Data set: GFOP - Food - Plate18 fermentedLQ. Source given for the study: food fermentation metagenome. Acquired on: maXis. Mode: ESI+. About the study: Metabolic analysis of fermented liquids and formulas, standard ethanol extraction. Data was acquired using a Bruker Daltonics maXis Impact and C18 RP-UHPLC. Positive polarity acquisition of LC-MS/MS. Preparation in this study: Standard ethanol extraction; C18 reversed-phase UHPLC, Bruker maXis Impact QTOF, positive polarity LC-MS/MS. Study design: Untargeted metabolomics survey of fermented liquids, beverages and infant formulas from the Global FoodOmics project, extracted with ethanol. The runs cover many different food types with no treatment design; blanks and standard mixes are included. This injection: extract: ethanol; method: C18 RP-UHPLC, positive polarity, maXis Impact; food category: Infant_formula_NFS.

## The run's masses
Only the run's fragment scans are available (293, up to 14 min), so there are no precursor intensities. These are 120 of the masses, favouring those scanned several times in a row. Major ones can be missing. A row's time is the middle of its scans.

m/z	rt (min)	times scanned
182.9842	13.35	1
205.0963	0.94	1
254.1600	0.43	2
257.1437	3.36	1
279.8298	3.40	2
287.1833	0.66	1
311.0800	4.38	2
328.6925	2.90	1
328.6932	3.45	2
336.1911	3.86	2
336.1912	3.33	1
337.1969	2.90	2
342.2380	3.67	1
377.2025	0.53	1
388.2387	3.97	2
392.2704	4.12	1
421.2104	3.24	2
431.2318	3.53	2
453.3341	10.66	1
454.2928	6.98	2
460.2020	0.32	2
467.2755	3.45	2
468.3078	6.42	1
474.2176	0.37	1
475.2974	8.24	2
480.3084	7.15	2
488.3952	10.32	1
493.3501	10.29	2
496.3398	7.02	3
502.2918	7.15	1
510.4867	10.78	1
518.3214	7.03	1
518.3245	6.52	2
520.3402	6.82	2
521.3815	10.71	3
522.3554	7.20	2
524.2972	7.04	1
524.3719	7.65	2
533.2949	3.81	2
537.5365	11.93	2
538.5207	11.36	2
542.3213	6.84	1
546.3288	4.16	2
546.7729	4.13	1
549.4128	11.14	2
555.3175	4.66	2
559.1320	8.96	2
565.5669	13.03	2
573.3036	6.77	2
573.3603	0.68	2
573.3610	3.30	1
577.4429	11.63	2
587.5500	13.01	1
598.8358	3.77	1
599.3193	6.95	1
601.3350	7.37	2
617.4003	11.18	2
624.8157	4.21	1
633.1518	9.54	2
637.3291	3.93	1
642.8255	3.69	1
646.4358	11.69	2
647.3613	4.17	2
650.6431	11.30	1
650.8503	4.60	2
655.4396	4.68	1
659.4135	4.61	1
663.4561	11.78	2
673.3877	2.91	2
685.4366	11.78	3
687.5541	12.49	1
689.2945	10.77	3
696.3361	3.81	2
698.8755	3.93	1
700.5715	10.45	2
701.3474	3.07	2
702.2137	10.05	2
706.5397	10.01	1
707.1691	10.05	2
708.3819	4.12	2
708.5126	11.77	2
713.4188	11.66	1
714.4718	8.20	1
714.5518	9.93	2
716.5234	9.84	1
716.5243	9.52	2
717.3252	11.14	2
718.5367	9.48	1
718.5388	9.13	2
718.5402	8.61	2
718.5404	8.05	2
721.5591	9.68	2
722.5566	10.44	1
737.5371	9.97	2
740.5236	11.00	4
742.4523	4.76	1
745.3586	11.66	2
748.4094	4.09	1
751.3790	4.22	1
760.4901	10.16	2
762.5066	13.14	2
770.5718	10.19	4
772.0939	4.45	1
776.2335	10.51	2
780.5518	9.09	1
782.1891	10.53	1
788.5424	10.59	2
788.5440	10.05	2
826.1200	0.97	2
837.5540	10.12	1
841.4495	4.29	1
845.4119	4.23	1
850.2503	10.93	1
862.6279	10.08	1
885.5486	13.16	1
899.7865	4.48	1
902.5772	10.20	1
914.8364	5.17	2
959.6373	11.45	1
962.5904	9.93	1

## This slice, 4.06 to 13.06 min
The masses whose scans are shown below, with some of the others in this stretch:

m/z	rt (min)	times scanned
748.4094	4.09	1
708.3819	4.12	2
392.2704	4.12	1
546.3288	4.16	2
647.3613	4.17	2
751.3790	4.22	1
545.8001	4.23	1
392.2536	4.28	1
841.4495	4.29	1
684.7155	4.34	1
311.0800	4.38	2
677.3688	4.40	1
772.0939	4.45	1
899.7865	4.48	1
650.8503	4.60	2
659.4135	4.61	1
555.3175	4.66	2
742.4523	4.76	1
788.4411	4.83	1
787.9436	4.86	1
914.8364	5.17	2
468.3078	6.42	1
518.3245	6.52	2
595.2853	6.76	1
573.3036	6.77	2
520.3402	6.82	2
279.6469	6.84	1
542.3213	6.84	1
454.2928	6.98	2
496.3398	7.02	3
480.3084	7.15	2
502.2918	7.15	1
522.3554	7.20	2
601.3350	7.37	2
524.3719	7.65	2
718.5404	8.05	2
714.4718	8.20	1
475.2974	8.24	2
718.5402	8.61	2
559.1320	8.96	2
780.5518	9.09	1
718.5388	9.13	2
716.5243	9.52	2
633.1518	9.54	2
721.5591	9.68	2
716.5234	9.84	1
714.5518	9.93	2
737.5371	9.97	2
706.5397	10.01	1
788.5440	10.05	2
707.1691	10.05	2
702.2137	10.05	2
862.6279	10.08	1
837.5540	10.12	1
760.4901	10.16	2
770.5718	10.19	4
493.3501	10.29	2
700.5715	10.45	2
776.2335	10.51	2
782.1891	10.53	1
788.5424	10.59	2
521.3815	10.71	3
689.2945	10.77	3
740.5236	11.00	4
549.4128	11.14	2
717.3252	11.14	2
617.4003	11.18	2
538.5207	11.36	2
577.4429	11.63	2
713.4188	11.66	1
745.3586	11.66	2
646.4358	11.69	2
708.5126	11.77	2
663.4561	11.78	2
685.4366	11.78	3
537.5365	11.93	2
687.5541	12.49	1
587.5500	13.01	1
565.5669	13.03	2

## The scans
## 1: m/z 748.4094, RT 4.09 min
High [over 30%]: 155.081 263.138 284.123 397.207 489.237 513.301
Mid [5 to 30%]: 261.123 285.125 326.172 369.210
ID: Not annotated.

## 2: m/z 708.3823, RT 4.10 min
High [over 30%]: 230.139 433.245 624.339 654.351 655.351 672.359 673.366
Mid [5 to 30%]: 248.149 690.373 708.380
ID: Tentative composition C34H54N5O11+.
Annotated peaks:
  708.380 C34H54N5O11+ (precursor)
  690.373 C34H52N5O10+ (H2O lost)
  672.359 C34H50N5O9+ (2 H2O lost)
  655.351 C31H51N4O11+ (C3H3N lost)
  654.351 C34H48N5O8+ (3 H2O lost)

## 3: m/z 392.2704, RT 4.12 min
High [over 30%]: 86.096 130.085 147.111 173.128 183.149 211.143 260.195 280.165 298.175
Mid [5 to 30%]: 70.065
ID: By mass alone: 147.111 C6H15N2O2+, 86.096 C5H12N+, 70.065 C4H8N+. Possible markers: 86.096 (leucine or isoleucine immonium), 70.065 (proline immonium).

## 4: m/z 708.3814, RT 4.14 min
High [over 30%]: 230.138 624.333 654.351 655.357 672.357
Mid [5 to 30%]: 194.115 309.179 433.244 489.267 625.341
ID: Tentative composition C34H54N5O11+.
Annotated peaks:
  672.357 C34H50N5O9+ (2 H2O lost)
  654.351 C34H48N5O8+ (3 H2O lost)
  625.341 C30H49N4O10+ (C4H5NO lost)
  309.179 C16H25N2O4+

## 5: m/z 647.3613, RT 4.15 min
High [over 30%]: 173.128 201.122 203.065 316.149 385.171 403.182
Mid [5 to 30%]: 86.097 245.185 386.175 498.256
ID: [M+H]+ of C28H50N6O11; a weak lead is CCC(C)C(NC(=O)C(CC(=O)O)NC(=O)C(N)CO)C(=O)NC(CO)C(=O)NC(CC(C)C)C(=O)NC(CC(C)C)C(=O)O or something close to it.
Annotated peaks:
  403.182 C16H27N4O8+
  316.149 C13H22N3O6+
  245.185 C12H25N2O3+
  201.122 C9H17N2O3+
  173.128 C8H17N2O2+
  86.097 C5H12N+

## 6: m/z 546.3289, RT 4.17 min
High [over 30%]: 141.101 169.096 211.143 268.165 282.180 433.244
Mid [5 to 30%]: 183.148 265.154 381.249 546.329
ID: [M+H]+ of C28H43N5O6; a weak lead is CCC(C)C(N)C(=O)N1CCCC1C(=O)NC(C)C(=O)NC(C(=O)NC(Cc1ccccc1)C(=O)O)C(C)C or something close to it. Class: Polypeptides.
Annotated peaks:
  546.329 C28H44N5O6+ (precursor)
  381.249 C19H33N4O4+ (C9H11NO2 lost)
  282.180 C14H24N3O3+
  268.165 C13H22N3O3+
  265.154 C14H21N2O3+
  211.143 C11H19N2O2+
  183.148 C10H19N2O+
  169.096 C8H13N2O2+
  141.101 C7H13N2O+
Structure candidates for C28H43N5O6 [M+H]+, most likely first:
  CCC(C)C(N)C(=O)N1CCCC1C(=O)NC(C)C(=O)NC(C(=O)NC(Cc1ccccc1)C(=O)O)C(C)C, p=0.41
  CC(C)CC(N)C(=O)N1CCCC1C(=O)NC(C)C(=O)NC(C(=O)NC(Cc1ccccc1)C(=O)O)C(C)C (in silico), p=0.04
  other, p=0.55

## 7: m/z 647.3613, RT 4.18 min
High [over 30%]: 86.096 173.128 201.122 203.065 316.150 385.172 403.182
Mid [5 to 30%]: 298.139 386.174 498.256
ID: [M+H]+ of C28H50N6O11; a weak lead is CCC(C)C(NC(=O)C(CC(=O)O)NC(=O)C(N)CO)C(=O)NC(CO)C(=O)NC(CC(C)C)C(=O)NC(CC(C)C)C(=O)O or something close to it.
Annotated peaks:
  403.182 C16H27N4O8+
  316.150 C13H22N3O6+
  298.139 C13H20N3O5+
  201.122 C9H17N2O3+
  173.128 C8H17N2O2+
  86.096 C5H12N+

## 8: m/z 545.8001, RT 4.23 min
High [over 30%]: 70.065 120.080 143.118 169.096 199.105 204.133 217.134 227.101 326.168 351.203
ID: By mass alone: 70.065 C4H8N+. Possible markers: 70.065 (proline immonium).

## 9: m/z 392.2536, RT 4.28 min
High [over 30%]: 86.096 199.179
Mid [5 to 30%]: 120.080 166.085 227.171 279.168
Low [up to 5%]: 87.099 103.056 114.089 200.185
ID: Likely formula C21H33N3O4 ([M+H]+, ion C21H34N3O4+). Class: Polypeptides.
Annotated peaks:
  279.168 C15H23N2O3+ (C6H11NO lost)
  199.179 C11H23N2O+ (C10H11NO3 lost)
  166.085 C9H12NO2+
  120.080 C8H10N+
  86.096 C5H12N+
Structure candidates for C21H33N3O4 [M+H]+, most likely first:
  Leu-Leu-Phe, CC(C)CC(N)C(=O)NC(CC(C)C)C(=O)NC(Cc1ccccc1)C(=O)O, p=0.14
  Ile-Leu-Phe, CCC(C)C(N)C(=O)NC(CC(C)C)C(=O)NC(Cc1ccccc1)C(=O)O, p=0.05
  Ile-Ile-Phe, CCC(C)C(N)C(=O)NC(C(=O)NC(Cc1ccccc1)C(=O)O)C(C)CC, p=0.04
  Leu-Ile-Phe, CCC(C)C(NC(=O)C(N)CC(C)C)C(=O)NC(Cc1ccccc1)C(=O)O, p=0.03
  other, p=0.74

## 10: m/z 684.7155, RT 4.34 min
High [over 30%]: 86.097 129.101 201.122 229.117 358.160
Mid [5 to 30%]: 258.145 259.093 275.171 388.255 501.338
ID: By mass alone: 86.097 C5H12N+. Possible markers: 86.097 (leucine or isoleucine immonium).

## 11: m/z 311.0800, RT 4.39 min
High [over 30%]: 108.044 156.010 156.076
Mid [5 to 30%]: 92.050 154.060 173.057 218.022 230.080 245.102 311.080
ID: [M+H]+ of C12H14N4O4S, probably Sulfadimethoxine, COc1cc(NS(=O)(=O)c2ccc(N)cc2)nc(OC)n1. Class: Benzene and substituted derivatives.
Annotated peaks:
  311.080 C12H15N4O4S+ (precursor)
  245.102 C12H13N4O2+ (H2O2S lost)
  218.022 C6H8N3O4S+ (C6H7N lost)
  156.076 C6H10N3O2+ (C6H5NO2S lost)
  156.010 C6H6NO2S+ (C6H9N3O2 lost)
  154.060 C6H8N3O2+ (C6H7NO2S lost)
  108.044 C6H6NO+
  92.050 C6H6N+
Structure candidates for C12H14N4O4S [M+H]+, most likely first:
  Sulfadimethoxine, COc1cc(NS(=O)(=O)c2ccc(N)cc2)nc(OC)n1, p=0.79
  sulphamoprine, COc1cc(OC)nc(NS(=O)(=O)c2ccc(N)cc2)n1, p=0.09
  Sulfadoxine, COc1ncnc(NS(=O)(=O)c2ccc(N)cc2)c1OC, p=0.05
  other, p=0.07

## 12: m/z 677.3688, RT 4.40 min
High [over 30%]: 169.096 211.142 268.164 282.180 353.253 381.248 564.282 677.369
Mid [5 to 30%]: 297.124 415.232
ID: Unknown.

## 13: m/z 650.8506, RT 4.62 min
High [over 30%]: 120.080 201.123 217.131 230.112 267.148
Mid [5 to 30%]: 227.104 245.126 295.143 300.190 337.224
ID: By mass alone: 120.080 C8H10N+. Possible markers: 120.080 (phenylalanine immonium).

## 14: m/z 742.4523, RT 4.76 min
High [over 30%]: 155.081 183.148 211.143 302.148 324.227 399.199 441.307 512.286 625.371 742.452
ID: [M+H]+ of C38H59N7O8; a weak lead is CCC(C)C(NC(=O)C(NC(=O)C1CCCN1C(=O)C(Cc1ccccc1)NC(=O)C1CCCN1C(=O)CN)C(C)CC)C(=O)NC(C(=O)O)C(C)C or something close to it. Class: Polypeptides.
Annotated peaks:
  742.452 C38H60N7O8+ (precursor)
  512.286 C27H38N5O5+
  324.227 C17H30N3O3+
  302.148 C16H20N3O3+
  211.143 C11H19N2O2+
  183.148 C10H19N2O+
  155.081 C7H11N2O2+
Structure candidates for C38H59N7O8 [M+H]+, most likely first:
  CCC(C)C(NC(=O)C(NC(=O)C1CCCN1C(=O)C(Cc1ccccc1)NC(=O)C1CCCN1C(=O)CN)C(C)CC)C(=O)NC(C(=O)O)C(C)C, p=0.42
  CCC(C)C(NC(=O)C1CCCN1C(=O)C(Cc1ccccc1)NC(=O)C1CCCN1C(=O)CN)C(=O)NC(CC(C)C)C(=O)NC(C(=O)O)C(C)C, p=0.12
  other, p=0.46

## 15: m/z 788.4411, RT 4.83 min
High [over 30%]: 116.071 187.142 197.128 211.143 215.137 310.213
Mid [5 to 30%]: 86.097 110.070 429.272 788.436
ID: By mass alone: 116.071 C5H10NO2+, 86.097 C5H12N+. Possible markers: 86.097 (leucine or isoleucine immonium).

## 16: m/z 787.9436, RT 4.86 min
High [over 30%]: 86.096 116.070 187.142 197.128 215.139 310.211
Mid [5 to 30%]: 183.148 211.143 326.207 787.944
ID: By mass alone: 116.070 C5H10NO2+, 86.096 C5H12N+. Possible markers: 86.096 (leucine or isoleucine immonium).

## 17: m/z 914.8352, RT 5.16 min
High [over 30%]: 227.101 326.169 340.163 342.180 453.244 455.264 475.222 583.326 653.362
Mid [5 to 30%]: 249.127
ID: Unassigned.

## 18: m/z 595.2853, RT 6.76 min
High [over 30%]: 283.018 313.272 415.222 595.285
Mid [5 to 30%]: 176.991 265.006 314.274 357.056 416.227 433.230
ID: Likely the lipid LPI 16:0 (C25H49O12P, [M+Na]+).
Annotated peaks:
  595.285 C25H49NaO12P+ (precursor)
  433.230 C19H39NaO7P+ (C6H10O5 lost)
  415.222 C19H37NaO6P+ (C6H12O6 lost)
  313.272 C19H37O3+
  283.018 C6H13NaO9P+
  176.991 C3H7NaO5P+

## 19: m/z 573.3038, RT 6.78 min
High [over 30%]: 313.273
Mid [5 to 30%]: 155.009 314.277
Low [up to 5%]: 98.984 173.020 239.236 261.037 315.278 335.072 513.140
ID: Comes out with scan 18, and the two masses fit one molecule, C25H49O12P, as [M+Na]+ there and [M+H]+ here. Likely the lipid LPI 16:0 (C25H49O12P, [M+H]+).
Annotated peaks:
  313.273 C19H37O3+
  155.009 C3H8O5P+

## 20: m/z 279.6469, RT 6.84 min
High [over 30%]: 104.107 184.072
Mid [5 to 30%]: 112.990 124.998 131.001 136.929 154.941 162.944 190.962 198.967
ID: Unassigned.

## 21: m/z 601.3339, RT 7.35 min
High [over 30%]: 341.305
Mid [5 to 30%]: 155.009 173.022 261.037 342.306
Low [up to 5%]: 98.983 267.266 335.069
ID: Likely the lipid LPI 18:0 (C27H53O12P, [M+H]+).
Annotated peaks:
  341.305 C21H41O3+
  155.009 C3H8O5P+
  98.983 H4O4P+

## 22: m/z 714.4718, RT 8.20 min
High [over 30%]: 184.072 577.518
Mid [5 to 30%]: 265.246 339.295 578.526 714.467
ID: Likely formula C38H68NO9P ([M+H]+, ion C38H69NO9P+).
Annotated peaks:
  714.467 C38H69NO9P+ (precursor)
  577.518 C37H69O4+ (CNO5P lost)
  184.072 C5H15NO4P+

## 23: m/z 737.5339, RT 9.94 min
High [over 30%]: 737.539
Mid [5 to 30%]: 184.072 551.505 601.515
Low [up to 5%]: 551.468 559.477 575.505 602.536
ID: A weak lead: PC O-34:6, C42H74NO7P, [M+H]+. What was isolated is the M+1 isotope of that ion.

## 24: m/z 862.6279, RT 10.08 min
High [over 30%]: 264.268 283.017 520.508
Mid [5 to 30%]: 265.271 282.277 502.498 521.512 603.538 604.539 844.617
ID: A weak lead: Hex2Cer 34:1;O2, C46H87NO13, [M+H]+.
Annotated peaks:
  844.617 C46H86NO12+ (H2O lost)
  603.538 C39H71O4+
  520.508 C34H66NO2+
  502.498 C34H64NO+
  282.277 C18H36NO+
  264.268 C18H34N+

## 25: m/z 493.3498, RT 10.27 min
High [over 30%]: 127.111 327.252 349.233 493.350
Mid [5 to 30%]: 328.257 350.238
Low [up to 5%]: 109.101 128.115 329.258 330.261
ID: Tentative composition C27H50NaO6+.
Annotated peaks:
  493.350 C27H50NaO6+ (precursor)
  349.233 C19H34NaO4+ (C8H16O2 lost)
  327.252 C19H35O4+ (C8H15NaO2 lost)
  127.111 C8H15O+

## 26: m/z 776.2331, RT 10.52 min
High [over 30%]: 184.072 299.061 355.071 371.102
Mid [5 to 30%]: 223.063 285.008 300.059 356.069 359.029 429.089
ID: Likely siloxane background ion.

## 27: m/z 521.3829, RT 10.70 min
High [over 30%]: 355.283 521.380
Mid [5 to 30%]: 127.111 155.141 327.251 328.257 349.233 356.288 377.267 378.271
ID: Tentative composition C29H54NaO6+.
Annotated peaks:
  521.380 C29H54NaO6+ (precursor)
  377.267 C21H38NaO4+ (C8H16O2 lost)
  349.233 C19H34NaO4+ (C10H20O2 lost)
  127.111 C8H15O+

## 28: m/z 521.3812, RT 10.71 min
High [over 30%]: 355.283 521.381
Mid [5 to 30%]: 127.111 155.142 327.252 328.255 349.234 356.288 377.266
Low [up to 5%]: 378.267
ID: Tentative composition C29H54NaO6+.
Annotated peaks:
  521.381 C29H54NaO6+ (precursor)
  377.266 C21H38NaO4+ (C8H16O2 lost)
  349.234 C19H34NaO4+ (C10H20O2 lost)
  155.142 C10H19O+
  127.111 C8H15O+

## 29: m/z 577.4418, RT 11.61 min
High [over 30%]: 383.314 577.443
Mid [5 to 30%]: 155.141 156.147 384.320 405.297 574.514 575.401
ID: Tentative composition C33H62NaO6+.
Annotated peaks:
  577.443 C33H62NaO6+ (precursor)
  405.297 C23H42NaO4+ (C10H20O2 lost)

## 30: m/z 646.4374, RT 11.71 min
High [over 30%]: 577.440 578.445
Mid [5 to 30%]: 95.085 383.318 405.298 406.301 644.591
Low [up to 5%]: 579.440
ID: Ranked ion formulas (unconfirmed): C34H66NO6P2+, score 0.09.

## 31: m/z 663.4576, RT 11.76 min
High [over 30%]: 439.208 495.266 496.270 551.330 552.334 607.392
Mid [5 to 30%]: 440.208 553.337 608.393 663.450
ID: Neutral formula C42H63O4P ([M+H]+); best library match Tris(2,4-di-tert-butylphenyl)phosphate, SMILES CC(C)(C)c1ccc(OP(=O)(Oc2ccc(C(C)(C)C)cc2C(C)(C)C)Oc2ccc(C(C)(C)C)cc2C(C)(C)C)c(C(C)(C)C)c1. A positional isomer or stereoisomer could give the same spectrum. (Organic acids and derivatives / Organic phosphoric acids and derivatives).
Annotated peaks:
  663.450 C42H64O4P+ (precursor)
  607.392 C38H56O4P+ (C4H8 lost)
  551.330 C34H48O4P+ (C8H16 lost)
  495.266 C30H40O4P+ (C12H24 lost)

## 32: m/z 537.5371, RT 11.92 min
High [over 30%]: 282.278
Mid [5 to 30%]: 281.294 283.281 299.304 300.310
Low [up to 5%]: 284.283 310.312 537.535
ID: [M+H]+ of C34H68N2O2; a weak lead is N-[2-(hexadecanoylamino)ethyl]hexadecanamide, CCCCCCCCCCCCCCCC(=O)NCCNC(=O)CCCCCCCCCCCCCCC or something close to it. Class: Fatty Acyls.
Annotated peaks:
  537.535 C34H69N2O2+ (precursor)
  299.304 C18H39N2O+
  282.278 C18H36NO+
  281.294 C18H37N2+

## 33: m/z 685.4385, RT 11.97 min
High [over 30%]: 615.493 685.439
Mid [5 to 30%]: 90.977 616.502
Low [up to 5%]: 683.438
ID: This mass peaks at the same time as that of scan 31, and the two masses fit one molecule, C42H63O4P, as [M+H]+ there and [M+Na]+ here. The ion is then C42H63NaO4P+.

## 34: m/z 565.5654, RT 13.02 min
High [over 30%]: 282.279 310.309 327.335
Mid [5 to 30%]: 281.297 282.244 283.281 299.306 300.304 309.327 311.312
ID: Likely N-[2-(hexadecanoylamino)ethyl]octadecanamide, CCCCCCCCCCCCCCCCCC(=O)NCCNC(=O)CCCCCCCCCCCCCCC or a close isomer (C36H72N2O2, [M+H]+). Class: Fatty Acyls.
Annotated peaks:
  327.335 C20H43N2O+
  310.309 C20H40NO+
  309.327 C20H41N2+
  299.306 C18H39N2O+
  282.279 C18H36NO+
  282.244 C17H32NO2+

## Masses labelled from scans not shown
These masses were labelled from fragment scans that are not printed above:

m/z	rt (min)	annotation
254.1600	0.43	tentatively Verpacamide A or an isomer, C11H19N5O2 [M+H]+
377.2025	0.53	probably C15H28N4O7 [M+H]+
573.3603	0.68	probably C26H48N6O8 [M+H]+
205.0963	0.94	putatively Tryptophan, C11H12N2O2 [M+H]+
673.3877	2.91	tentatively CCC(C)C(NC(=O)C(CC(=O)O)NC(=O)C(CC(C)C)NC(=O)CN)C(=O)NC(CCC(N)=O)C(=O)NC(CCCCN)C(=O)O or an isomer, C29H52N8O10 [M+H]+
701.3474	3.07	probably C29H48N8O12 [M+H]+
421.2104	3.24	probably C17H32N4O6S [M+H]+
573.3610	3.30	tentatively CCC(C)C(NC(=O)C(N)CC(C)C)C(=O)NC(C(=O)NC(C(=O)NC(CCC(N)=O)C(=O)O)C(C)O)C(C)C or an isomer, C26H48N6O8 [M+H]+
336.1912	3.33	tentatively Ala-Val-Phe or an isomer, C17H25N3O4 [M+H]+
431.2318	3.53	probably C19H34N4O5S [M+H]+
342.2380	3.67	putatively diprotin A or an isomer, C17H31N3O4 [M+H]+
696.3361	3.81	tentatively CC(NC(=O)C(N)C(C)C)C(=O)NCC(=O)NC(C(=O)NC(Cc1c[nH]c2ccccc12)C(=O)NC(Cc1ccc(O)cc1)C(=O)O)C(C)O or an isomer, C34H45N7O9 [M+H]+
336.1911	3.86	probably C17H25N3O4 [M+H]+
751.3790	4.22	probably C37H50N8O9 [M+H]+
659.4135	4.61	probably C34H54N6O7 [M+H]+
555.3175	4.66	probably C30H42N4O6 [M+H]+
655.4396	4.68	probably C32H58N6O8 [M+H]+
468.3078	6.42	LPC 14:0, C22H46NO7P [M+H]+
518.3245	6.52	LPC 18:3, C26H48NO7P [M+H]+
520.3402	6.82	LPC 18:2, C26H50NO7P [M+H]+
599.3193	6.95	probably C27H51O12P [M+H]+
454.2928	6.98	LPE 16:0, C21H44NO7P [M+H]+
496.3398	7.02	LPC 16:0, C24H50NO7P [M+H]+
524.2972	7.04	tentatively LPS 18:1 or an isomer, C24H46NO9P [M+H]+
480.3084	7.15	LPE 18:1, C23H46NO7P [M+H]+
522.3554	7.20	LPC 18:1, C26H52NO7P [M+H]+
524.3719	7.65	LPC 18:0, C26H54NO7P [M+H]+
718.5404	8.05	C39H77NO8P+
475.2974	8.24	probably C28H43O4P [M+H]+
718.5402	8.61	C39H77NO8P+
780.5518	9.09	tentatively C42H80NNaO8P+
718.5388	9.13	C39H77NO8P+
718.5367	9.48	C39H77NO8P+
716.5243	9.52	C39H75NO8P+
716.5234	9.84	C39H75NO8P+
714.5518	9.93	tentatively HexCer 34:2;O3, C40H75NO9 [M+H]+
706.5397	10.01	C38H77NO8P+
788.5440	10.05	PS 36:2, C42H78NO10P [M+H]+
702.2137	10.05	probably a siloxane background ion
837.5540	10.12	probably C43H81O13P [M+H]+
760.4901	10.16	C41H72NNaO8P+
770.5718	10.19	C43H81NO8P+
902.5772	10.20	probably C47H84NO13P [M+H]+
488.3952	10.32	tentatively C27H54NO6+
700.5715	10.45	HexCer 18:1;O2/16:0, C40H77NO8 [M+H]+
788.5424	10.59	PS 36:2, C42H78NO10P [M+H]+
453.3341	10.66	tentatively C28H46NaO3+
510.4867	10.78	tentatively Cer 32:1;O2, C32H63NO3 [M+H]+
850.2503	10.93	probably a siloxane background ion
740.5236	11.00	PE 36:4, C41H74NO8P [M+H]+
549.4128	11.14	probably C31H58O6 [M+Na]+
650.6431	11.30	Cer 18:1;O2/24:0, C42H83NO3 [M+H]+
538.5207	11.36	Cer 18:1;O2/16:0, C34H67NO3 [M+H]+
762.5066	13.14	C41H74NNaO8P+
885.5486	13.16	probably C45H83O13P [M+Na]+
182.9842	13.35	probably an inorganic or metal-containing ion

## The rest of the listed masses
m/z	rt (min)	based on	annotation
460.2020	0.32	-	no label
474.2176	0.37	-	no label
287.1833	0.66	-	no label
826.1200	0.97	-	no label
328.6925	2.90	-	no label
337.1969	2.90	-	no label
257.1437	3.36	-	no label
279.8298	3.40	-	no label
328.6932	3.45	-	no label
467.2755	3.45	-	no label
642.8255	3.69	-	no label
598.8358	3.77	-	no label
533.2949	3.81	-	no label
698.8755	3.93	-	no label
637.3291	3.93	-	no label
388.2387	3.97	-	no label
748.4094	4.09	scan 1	no label
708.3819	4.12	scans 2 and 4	tentatively C34H54N5O11+
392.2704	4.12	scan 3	no label
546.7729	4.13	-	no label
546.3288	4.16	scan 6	tentatively CCC(C)C(N)C(=O)N1CCCC1C(=O)NC(C)C(=O)NC(C(=O)NC(Cc1ccccc1)C(=O)O)C(C)C or an isomer, C28H43N5O6 [M+H]+
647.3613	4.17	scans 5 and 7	tentatively CCC(C)C(NC(=O)C(CC(=O)O)NC(=O)C(N)CO)C(=O)NC(CO)C(=O)NC(CC(C)C)C(=O)NC(CC(C)C)C(=O)O or an isomer, C28H50N6O11 [M+H]+
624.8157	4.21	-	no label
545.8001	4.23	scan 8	no label
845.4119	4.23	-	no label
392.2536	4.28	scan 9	probably C21H33N3O4 [M+H]+
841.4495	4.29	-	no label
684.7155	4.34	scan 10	no label
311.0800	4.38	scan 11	likely Sulfadimethoxine, C12H14N4O4S [M+H]+, often an added standard
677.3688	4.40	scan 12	no label
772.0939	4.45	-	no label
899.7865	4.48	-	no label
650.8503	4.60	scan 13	no label
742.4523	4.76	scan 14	tentatively CCC(C)C(NC(=O)C(NC(=O)C1CCCN1C(=O)C(Cc1ccccc1)NC(=O)C1CCCN1C(=O)CN)C(C)CC)C(=O)NC(C(=O)O)C(C)C or an isomer, C38H59N7O8 [M+H]+
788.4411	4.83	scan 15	no label
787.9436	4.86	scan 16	no label
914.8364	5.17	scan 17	no label
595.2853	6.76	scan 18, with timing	probably [M+Na]+ of the molecule that gives 573.3036 (likely LPI 16:0)
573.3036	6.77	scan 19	likely LPI 16:0, C25H49O12P [M+H]+
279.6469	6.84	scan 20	no label
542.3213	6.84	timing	probably [M+Na]+ of the molecule that gives 520.3402 (LPC 18:2)
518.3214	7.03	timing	probably [M+Na]+ of the molecule that gives 496.3398 (LPC 16:0)
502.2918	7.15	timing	probably [M+Na]+ of the molecule that gives 480.3084 (LPE 18:1)
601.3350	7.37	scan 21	likely LPI 18:0, C27H53O12P [M+H]+
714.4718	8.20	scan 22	probably C38H68NO9P [M+H]+
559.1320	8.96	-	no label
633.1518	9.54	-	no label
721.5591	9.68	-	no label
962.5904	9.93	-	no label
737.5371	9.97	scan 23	perhaps an isotope peak of C42H75NO7P+
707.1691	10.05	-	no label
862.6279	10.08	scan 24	tentatively Hex2Cer 34:1;O2, C46H87NO13 [M+H]+
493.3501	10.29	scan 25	tentatively C27H50NaO6+
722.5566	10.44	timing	probably [M+Na]+ of the molecule that gives 700.5715 (HexCer 18:1;O2/16:0)
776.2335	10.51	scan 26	probably a siloxane background ion
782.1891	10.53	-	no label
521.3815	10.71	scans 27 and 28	tentatively C29H54NaO6+
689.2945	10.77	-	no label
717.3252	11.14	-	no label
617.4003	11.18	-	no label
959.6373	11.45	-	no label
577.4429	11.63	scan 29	tentatively C33H62NaO6+
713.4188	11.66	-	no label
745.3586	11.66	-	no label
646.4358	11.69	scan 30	no label
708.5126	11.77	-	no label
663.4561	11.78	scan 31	putatively Tris(2,4-di-tert-butylphenyl)phosphate, C42H63O4P [M+H]+, usually a lab contaminant
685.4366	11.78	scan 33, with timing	probably [M+Na]+ of the molecule that gives 663.4561 (putatively Tris(2,4-di-tert-butylphenyl)phosphate), usually a lab contaminant
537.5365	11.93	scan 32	tentatively N-[2-(hexadecanoylamino)ethyl]hexadecanamide or an isomer, C34H68N2O2 [M+H]+, usually a lab contaminant
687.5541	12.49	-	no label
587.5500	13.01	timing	probably [M+Na]+ of the molecule that gives 565.5669 (likely N-[2-(hexadecanoylamino)ethyl]octadecanamide or an isomer), usually a lab contaminant
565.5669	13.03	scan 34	likely N-[2-(hexadecanoylamino)ethyl]octadecanamide or an isomer, C36H72N2O2 [M+H]+, usually a lab contaminant

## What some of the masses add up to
- At 6.77 min, 2 masses probably come from one molecule, likely LPI 16:0 (C25H49O12P): 573.3036 [M+H]+ and 595.2853 [M+Na]+.
- At 6.82 min, 2 masses probably come from one molecule, LPC 18:2 (C26H50NO7P): 520.3402 [M+H]+ and 542.3213 [M+Na]+.
- At 7.02 min, 2 masses probably come from one molecule, LPC 16:0 (C24H50NO7P): 496.3398 [M+H]+ and 518.3214 [M+Na]+.
- At 7.15 min, 2 masses probably come from one molecule, LPE 18:1 (C23H46NO7P): 480.3084 [M+H]+ and 502.2918 [M+Na]+.
- At 10.45 min, 2 masses probably come from one molecule, HexCer 18:1;O2/16:0 (C40H77NO8): 700.5715 [M+H]+ and 722.5566 [M+Na]+.
- At 11.78 min, 2 masses probably come from one molecule, putatively Tris(2,4-di-tert-butylphenyl)phosphate (C42H63O4P), usually a lab contaminant: 663.4561 [M+H]+ and 685.4366 [M+Na]+.
- At 13.03 min, 2 masses probably come from one molecule, likely N-[2-(hexadecanoylamino)ethyl]octadecanamide or an isomer (C36H72N2O2), usually a lab contaminant: 565.5669 [M+H]+ and 587.5500 [M+Na]+.